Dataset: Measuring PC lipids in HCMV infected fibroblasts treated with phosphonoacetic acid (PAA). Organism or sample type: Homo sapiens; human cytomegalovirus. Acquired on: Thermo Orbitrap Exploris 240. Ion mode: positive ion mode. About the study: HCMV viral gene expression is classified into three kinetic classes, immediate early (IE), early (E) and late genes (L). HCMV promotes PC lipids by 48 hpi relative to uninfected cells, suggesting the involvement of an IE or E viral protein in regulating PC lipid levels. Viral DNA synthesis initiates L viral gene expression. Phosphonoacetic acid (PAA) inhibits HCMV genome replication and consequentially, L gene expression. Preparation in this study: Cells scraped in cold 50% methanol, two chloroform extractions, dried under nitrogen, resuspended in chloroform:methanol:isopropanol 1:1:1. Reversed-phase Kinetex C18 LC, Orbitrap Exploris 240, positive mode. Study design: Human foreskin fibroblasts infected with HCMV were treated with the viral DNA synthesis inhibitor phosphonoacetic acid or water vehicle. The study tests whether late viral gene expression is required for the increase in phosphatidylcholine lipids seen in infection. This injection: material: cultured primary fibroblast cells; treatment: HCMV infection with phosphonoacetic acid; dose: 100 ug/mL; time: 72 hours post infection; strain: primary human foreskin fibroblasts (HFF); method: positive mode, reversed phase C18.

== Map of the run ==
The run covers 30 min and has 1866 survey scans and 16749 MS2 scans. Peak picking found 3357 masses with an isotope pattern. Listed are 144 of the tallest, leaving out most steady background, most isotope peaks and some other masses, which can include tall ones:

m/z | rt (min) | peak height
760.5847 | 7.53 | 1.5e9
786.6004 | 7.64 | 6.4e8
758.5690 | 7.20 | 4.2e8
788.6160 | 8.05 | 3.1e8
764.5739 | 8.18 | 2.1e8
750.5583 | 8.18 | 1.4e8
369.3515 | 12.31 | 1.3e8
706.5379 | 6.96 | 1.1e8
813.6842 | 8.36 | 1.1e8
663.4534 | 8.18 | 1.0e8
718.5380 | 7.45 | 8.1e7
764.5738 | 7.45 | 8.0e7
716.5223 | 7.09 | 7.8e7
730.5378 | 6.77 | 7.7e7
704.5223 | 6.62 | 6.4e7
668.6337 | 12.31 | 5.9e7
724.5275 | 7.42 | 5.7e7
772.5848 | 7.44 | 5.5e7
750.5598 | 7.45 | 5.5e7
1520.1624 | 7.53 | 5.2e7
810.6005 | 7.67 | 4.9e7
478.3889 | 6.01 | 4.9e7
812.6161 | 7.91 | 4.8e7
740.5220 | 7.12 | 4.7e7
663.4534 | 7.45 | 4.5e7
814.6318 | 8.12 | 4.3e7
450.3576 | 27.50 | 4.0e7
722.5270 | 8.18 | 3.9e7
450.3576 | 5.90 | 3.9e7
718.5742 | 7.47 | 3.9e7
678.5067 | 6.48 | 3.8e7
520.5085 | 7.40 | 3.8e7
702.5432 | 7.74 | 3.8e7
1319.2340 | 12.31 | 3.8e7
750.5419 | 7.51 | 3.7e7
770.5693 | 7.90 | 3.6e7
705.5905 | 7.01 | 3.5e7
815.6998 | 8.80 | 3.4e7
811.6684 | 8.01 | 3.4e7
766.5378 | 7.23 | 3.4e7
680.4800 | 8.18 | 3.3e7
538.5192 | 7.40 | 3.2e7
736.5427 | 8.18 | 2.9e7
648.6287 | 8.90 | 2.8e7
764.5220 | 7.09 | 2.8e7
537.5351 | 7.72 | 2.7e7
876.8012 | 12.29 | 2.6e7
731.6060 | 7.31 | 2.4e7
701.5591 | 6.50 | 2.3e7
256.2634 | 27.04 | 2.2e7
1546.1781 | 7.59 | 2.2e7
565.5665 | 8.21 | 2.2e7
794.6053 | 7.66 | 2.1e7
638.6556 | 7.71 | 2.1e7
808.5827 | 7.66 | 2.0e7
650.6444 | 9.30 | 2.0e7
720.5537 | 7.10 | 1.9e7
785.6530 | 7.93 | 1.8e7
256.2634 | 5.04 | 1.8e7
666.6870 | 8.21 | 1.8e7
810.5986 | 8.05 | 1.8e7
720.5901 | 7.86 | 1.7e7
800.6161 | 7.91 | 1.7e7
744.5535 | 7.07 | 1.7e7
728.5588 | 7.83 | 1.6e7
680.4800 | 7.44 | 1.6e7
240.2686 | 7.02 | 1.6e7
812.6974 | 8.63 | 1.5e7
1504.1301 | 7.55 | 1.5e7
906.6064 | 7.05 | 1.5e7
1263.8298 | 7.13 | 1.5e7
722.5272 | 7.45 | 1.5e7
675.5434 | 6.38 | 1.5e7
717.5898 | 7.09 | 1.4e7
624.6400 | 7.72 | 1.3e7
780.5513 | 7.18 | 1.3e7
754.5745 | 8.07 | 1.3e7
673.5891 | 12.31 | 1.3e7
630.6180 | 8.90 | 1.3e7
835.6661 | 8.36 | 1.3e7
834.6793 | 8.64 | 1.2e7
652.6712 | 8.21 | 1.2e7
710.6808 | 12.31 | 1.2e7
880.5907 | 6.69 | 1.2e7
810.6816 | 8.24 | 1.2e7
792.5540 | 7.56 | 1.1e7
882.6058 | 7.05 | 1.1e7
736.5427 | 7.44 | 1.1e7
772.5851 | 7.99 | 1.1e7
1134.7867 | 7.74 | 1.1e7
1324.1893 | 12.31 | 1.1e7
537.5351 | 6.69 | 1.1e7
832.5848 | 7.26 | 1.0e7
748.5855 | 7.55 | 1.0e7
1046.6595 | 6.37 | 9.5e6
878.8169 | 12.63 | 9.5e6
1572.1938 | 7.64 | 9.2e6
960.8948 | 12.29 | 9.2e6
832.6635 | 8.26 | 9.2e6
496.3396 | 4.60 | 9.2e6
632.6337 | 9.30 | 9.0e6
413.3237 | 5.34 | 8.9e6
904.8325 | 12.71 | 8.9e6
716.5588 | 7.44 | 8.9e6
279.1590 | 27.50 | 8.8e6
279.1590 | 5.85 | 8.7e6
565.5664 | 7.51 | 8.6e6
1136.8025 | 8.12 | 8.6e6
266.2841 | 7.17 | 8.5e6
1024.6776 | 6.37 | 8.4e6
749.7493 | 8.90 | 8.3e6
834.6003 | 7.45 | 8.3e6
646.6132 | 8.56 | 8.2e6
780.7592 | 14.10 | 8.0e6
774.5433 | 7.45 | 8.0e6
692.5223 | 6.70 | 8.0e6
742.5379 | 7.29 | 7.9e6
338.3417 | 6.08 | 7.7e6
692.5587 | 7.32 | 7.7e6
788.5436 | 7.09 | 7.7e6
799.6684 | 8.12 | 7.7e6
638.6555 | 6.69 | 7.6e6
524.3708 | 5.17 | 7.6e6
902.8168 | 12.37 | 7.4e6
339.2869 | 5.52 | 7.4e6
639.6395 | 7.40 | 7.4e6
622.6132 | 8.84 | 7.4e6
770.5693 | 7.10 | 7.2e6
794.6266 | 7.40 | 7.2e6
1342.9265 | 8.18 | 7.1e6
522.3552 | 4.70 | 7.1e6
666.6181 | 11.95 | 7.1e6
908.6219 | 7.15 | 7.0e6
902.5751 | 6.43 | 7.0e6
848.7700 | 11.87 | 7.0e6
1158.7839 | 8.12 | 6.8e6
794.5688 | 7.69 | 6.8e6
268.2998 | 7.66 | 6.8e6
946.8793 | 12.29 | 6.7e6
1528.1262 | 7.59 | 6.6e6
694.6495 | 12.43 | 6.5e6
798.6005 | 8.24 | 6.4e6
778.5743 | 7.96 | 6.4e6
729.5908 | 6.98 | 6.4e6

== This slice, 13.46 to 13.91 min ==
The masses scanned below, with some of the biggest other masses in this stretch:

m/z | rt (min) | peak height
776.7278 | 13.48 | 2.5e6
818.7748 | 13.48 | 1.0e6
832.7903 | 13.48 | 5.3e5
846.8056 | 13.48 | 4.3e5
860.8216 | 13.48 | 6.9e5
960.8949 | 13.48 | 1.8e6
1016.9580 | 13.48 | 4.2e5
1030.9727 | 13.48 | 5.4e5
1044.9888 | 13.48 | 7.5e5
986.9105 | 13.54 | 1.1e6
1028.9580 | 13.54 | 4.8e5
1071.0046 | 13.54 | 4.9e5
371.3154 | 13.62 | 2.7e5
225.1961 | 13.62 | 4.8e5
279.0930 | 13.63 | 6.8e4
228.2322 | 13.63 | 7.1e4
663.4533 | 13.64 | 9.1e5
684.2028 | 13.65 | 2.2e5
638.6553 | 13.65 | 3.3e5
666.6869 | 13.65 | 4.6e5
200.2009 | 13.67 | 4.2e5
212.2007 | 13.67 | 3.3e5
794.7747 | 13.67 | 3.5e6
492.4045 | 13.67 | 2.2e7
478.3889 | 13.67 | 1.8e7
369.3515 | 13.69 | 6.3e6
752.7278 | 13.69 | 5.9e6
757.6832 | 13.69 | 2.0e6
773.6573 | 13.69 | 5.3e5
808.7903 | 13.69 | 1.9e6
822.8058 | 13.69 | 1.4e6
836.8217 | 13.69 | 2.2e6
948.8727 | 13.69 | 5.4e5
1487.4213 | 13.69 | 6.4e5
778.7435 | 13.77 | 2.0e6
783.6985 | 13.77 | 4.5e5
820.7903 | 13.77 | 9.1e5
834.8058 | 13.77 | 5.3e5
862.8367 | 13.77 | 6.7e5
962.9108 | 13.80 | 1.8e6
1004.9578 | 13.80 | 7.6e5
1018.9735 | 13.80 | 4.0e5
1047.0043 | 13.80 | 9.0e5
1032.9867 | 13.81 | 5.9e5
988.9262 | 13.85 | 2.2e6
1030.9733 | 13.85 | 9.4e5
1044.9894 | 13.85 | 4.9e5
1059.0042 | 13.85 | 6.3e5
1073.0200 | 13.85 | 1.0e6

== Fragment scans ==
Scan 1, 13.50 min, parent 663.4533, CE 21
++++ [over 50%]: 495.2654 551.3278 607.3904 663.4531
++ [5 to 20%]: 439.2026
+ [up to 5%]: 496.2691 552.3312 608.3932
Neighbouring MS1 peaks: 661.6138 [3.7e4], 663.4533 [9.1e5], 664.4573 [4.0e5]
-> Likely Tris(2,4-di-tert-butylphenyl)phosphate, CC(C)(C)c1ccc(OP(=O)(Oc2ccc(C(C)(C)C)cc2C(C)(C)C)Oc2ccc(C(C)(C)C)cc2C(C)(C)C)c(C(C)(C)C)c1 (C42H63O4P, [M+H]+). Likely class: Organic phosphoric acids and derivatives.
Ranked candidates for C42H63O4P [M+H]+:
  Tris(2,4-di-tert-butylphenyl)phosphate, CC(C)(C)c1ccc(OP(=O)(Oc2ccc(C(C)(C)C)cc2C(C)(C)C)Oc2ccc(C(C)(C)C)cc2C(C)(C)C)c(C(C)(C)C)c1 (0.81)
  none of these (0.19)
Peak assignments:
  663.4531: C42H64O4P+ precursor
  607.3904: C38H56O4P+ (loss of C4H8)
  551.3278: C34H48O4P+ (loss of C8H16)
  495.2654: C30H40O4P+ (loss of C12H24)
  439.2026: C26H32O4P+

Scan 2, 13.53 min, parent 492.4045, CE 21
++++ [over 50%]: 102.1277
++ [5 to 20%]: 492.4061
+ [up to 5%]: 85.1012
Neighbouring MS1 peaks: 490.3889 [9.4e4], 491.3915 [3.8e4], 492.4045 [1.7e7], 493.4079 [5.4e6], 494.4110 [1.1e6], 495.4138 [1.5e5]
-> Best ion formula, uncertain: C30H54NO4+.
Peak assignments:
  492.4061: C30H54NO4+ precursor
  85.1012: C6H13+

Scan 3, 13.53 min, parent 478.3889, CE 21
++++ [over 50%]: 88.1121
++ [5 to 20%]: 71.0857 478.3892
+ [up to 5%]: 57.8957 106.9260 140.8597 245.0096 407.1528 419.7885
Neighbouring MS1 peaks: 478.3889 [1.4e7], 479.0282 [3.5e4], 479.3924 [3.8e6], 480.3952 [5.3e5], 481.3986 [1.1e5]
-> Best ion formula, uncertain: C29H52NO4+. Likely class: Steroids and steroid derivatives.
Peak assignments:
  478.3892: C29H52NO4+ precursor
  88.1121: C5H14N+
  71.0857: C5H11+

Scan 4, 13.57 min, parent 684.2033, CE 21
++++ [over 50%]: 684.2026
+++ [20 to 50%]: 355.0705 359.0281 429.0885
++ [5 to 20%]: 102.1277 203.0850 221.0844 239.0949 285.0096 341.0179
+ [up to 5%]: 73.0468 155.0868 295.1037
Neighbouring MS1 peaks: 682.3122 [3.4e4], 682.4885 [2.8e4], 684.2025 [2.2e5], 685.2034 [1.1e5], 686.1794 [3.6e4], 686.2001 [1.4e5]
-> Reads as siloxane background ion.

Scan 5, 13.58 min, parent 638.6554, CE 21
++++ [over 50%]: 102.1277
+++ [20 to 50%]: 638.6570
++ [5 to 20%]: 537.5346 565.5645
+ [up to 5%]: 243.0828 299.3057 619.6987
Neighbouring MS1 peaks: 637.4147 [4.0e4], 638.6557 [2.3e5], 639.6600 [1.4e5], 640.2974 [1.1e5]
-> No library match. Formula candidates: C40H84N3O2+ 0.33.

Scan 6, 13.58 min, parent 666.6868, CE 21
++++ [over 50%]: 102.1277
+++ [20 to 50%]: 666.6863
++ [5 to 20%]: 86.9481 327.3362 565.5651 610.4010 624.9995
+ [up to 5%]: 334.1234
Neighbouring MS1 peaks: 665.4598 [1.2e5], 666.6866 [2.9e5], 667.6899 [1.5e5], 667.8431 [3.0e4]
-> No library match. Formula candidates: C42H88N3O2+ 0.60. Assuming C42H88N3O2+: peaks explained: 565.5651 C36H73N2O2+, 327.3362 C20H43N2O+, 102.1277 C6H16N+.

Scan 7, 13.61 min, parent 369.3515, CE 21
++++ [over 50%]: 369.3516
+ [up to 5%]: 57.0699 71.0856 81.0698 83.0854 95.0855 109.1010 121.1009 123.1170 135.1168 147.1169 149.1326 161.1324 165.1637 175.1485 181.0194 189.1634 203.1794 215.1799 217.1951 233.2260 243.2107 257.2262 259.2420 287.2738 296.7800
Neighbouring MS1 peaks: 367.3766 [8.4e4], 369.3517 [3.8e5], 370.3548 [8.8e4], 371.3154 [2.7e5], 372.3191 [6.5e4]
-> Ion formula C27H45+; adduct and structure open. Likely class: Steroids and steroid derivatives. May be an in-source fragment.
Peak assignments:
  369.3516: C27H45+ precursor
  287.2738: C21H35+ (loss of C6H10)
  259.2420: C19H31+ (loss of C8H14)
  257.2262: C19H29+ (loss of C8H16)
  243.2107: C18H27+ (loss of C9H18)
  233.2260: C17H29+ (loss of C10H16)
  217.1951: C16H25+ (loss of C11H20)
  215.1799: C16H23+ (loss of C11H22)
  203.1794: C15H23+ (loss of C12H22)
  189.1634: C14H21+ (loss of C13H24)
  175.1485: C13H19+ (loss of C14H26)
  165.1637: C12H21+
  161.1324: C12H17+
  149.1326: C11H17+
  147.1169: C11H15+
  135.1168: C10H15+
  123.1170: C9H15+
  121.1009: C9H13+
  109.1010: C8H13+
  95.0855: C7H11+
  83.0854: C6H11+
  81.0698: C6H9+
  71.0856: C5H11+
  57.0699: C4H9+

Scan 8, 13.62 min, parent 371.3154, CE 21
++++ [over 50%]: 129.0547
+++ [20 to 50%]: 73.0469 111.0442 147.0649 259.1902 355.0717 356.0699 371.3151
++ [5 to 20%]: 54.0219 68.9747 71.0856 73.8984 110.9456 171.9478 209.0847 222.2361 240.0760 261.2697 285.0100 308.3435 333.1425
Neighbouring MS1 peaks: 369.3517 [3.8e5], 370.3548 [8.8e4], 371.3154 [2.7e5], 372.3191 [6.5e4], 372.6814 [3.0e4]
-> Ion formula C22H43O4+; adduct and structure open. A better scan would help confirm this.

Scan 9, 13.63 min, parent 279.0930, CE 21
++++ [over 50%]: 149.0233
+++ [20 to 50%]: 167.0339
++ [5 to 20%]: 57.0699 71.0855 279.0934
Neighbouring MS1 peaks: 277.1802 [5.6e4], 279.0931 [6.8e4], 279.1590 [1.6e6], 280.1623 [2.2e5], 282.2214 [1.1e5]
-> Best ion formula, uncertain: C18H16OP+. The call may need more than this one scan. Some main peaks are unassigned, so the spectrum may be mixed. The spectrum may be mixed.

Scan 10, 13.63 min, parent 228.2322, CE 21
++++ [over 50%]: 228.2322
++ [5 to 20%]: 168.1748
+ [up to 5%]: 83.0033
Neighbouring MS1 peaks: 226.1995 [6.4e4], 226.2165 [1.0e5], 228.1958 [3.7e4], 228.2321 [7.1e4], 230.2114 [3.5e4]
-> Best ion formula, uncertain: C14H30NO+. A better scan would help confirm this.
Peak assignments:
  228.2322: C14H30NO+ precursor
  168.1748: C11H22N+ (loss of C3H8O)

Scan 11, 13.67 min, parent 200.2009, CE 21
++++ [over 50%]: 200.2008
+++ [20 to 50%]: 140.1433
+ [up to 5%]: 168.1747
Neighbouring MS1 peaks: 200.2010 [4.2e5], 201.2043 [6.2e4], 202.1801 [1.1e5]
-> Likely formula C12H25NO ([M+H]+, ion C12H26NO+).
Peak assignments:
  200.2008: C12H26NO+ precursor
  140.1433: C9H18N+ (loss of C3H8O)

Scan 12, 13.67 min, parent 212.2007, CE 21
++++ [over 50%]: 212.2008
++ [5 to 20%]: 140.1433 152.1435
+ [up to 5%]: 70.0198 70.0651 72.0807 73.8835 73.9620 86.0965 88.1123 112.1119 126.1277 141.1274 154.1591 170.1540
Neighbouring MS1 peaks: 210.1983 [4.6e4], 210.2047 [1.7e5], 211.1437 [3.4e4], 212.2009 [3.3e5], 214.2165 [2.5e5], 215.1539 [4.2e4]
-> Ion formula C13H26NO+; adduct and structure open.
Peak assignments:
  212.2008: C13H26NO+ precursor
  170.1540: C10H20NO+ (loss of C3H6)
  154.1591: C10H20N+ (loss of C3H6O)
  152.1435: C10H18N+ (loss of C3H8O)
  141.1274: C9H17O+ (loss of C4H9N)
  140.1433: C9H18N+ (loss of C4H8O)
  126.1277: C8H16N+ (loss of C5H10O)
  112.1119: C7H14N+ (loss of C6H12O)
  88.1123: C5H14N+ (loss of C8H12O)
  86.0965: C5H12N+ (loss of C8H14O)
  72.0807: C4H10N+ (loss of C9H16O)
  70.0651: C4H8N+ (loss of C9H18O)

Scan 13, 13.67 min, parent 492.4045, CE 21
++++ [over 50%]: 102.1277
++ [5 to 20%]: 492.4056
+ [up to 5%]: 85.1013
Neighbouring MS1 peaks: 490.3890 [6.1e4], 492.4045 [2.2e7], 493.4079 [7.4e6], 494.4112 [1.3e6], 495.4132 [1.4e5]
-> Tentatively CCCCCCNC(=O)CCC(C)C1CCC2C3C(O)CC4CC(O)CCC4(C)C3CC(O)C12C (C30H53NO4, [M+H]+).
Ranked candidates for C30H53NO4 [M+H]+:
  CCCCCCNC(=O)CCC(C)C1CCC2C3C(O)CC4CC(O)CCC4(C)C3CC(O)C12C (0.51)
  CCCCCCNC(=O)CCC(C)C1CCC2C3C(O)C(O)C4CC(O)CCC4(C)C3CCC12C (in silico) (0.04)
  none of these (0.45)
Peak assignments:
  492.4056: C30H54NO4+ precursor
  102.1277: C6H16N+
  85.1013: C6H13+

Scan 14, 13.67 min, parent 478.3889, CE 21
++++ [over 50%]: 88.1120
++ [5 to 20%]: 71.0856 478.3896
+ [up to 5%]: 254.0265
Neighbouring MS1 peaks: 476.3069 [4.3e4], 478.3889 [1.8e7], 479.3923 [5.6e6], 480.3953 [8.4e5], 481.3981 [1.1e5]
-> Best ion formula, uncertain: C29H52NO4+. Likely class: Steroids and steroid derivatives.
Peak assignments:
  478.3896: C29H52NO4+ precursor
  88.1120: C5H14N+
  71.0856: C5H11+

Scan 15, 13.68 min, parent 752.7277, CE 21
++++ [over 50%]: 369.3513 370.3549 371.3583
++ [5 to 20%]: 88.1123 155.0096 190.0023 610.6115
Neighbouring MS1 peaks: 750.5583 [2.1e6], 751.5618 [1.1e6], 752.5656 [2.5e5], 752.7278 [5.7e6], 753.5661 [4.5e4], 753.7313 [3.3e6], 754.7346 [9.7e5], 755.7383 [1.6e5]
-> Level 3: CE 24:1 | C51H90O2 | [M+NH4]+. Double-bond position and branching are not determined.
Peak assignments:
  369.3513: C27H45+
  88.1123: C5H14N+

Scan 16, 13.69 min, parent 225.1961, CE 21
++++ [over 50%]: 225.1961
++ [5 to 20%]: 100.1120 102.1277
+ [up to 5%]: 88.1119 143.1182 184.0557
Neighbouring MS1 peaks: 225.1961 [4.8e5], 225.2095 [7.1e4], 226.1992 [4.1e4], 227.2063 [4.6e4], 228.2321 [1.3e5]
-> [M+H]+ of C13H24N2O: Dicyclohexylurea, O=C(NC1CCCCC1)NC1CCCCC1.
Ranked candidates for C13H24N2O [M+H]+:
  Dicyclohexylurea, O=C(NC1CCCCC1)NC1CCCCC1 (0.92)
  none of these (0.08)
Peak assignments:
  225.1961: C13H25N2O+ precursor
  143.1182: C7H15N2O+ (loss of C6H10)
  102.1277: C6H16N+ (loss of C7H9NO)
  100.1120: C6H14N+ (loss of C7H11NO)
  88.1119: C5H14N+ (loss of C8H11NO)

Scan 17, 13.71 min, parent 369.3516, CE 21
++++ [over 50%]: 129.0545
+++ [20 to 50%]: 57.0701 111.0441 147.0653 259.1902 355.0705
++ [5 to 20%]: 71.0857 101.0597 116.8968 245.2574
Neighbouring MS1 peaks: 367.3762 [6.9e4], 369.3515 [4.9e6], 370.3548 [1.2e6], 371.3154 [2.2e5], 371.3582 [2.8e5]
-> Ion formula C27H45+; adduct and structure open. May be an in-source fragment. Some main peaks are unassigned, so the spectrum may be mixed.

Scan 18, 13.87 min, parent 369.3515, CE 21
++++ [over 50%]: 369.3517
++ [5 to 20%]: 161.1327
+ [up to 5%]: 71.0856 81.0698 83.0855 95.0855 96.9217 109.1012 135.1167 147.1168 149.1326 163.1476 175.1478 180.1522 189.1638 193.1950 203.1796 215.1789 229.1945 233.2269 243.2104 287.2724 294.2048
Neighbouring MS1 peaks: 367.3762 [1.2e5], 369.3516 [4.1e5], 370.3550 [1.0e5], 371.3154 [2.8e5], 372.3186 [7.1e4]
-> Ion formula C27H45+; adduct and structure open. Likely class: Steroids and steroid derivatives.
Peak assignments:
  369.3517: C27H45+ precursor
  287.2724: C21H35+ (loss of C6H10)
  243.2104: C18H27+ (loss of C9H18)
  233.2269: C17H29+ (loss of C10H16)
  229.1945: C17H25+ (loss of C10H20)
  215.1789: C16H23+ (loss of C11H22)
  203.1796: C15H23+ (loss of C12H22)
  193.1950: C14H25+ (loss of C13H20)
  189.1638: C14H21+ (loss of C13H24)
  175.1478: C13H19+ (loss of C14H26)
  163.1476: C12H19+
  161.1327: C12H17+
  149.1326: C11H17+
  147.1168: C11H15+
  135.1167: C10H15+
  109.1012: C8H13+
  95.0855: C7H11+
  83.0855: C6H11+
  81.0698: C6H9+
  71.0856: C5H11+

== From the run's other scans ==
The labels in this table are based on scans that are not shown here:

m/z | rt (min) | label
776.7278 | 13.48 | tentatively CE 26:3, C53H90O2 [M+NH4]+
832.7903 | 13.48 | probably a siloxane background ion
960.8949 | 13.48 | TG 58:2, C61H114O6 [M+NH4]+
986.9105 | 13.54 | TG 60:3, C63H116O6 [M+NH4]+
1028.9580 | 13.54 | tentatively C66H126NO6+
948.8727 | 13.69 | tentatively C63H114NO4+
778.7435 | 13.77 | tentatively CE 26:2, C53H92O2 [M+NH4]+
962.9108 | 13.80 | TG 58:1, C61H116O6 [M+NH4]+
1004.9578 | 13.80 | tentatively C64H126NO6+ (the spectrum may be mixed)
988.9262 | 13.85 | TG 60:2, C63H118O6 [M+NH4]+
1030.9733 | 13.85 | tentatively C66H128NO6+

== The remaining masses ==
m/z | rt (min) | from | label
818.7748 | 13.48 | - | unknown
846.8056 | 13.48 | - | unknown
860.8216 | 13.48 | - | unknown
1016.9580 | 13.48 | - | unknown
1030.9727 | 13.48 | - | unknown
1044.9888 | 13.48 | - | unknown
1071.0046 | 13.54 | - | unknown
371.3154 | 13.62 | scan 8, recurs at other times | probably C22H43O4+ (perhaps background, or a peak's tail)
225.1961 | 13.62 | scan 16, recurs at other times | Dicyclohexylurea, C13H24N2O [M+H]+, usually a lab contaminant (perhaps background, or a peak's tail)
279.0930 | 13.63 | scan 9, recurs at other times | tentatively C18H16OP+ (the spectrum may be mixed) (perhaps background, or a peak's tail)
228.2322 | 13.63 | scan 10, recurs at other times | tentatively C14H30NO+ (perhaps background, or a peak's tail)
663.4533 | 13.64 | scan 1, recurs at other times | likely Tris(2,4-di-tert-butylphenyl)phosphate, C42H63O4P [M+H]+, usually a lab contaminant (perhaps background, or a peak's tail)
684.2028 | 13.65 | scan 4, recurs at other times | probably a siloxane background ion (perhaps background, or a peak's tail)
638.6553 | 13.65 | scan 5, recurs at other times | unknown (perhaps background, or a peak's tail)
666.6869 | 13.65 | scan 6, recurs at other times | unknown (perhaps background, or a peak's tail)
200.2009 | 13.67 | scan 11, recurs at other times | probably C12H25NO [M+H]+ (perhaps background, or a peak's tail)
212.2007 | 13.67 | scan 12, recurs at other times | C13H26NO+ (perhaps background, or a peak's tail)
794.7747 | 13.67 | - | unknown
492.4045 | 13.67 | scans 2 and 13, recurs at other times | tentatively CCCCCCNC(=O)CCC(C)C1CCC2C3C(O)CC4CC(O)CCC4(C)C3CC(O)C12C, C30H53NO4 [M+H]+ (perhaps background, or a peak's tail)
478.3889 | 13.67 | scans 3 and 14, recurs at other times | tentatively C29H52NO4+ (perhaps background, or a peak's tail)
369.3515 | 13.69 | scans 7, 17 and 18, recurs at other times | C27H45+ (perhaps background, or a peak's tail)
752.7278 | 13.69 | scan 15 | CE 24:1, C51H90O2 [M+NH4]+
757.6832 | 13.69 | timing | probably [M+Na]+ of the molecule that gives 752.7278 (CE 24:1)
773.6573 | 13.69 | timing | probably [M+K]+ of the molecule that gives 752.7278 (CE 24:1)
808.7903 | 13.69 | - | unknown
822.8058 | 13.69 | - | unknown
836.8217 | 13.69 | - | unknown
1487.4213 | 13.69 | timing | probably [2M+NH4]+ of the molecule that gives 752.7278 (CE 24:1)
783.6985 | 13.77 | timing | probably [M+Na]+ of the molecule that gives 778.7435 (tentatively CE 26:2)
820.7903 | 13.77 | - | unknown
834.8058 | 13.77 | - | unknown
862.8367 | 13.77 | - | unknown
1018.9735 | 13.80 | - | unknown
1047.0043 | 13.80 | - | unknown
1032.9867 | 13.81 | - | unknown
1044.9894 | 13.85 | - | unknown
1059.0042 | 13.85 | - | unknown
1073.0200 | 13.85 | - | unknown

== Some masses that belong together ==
- At 13.69 min, 4 masses probably come from one molecule, CE 24:1 (C51H90O2): 752.7278 [M+NH4]+, 757.6832 [M+Na]+, 773.6573 [M+K]+ and 1487.4213 [2M+NH4]+.
- At 13.77 min, 2 masses probably come from one molecule, tentatively CE 26:2 (C53H92O2): 778.7435 [M+NH4]+ and 783.6985 [M+Na]+.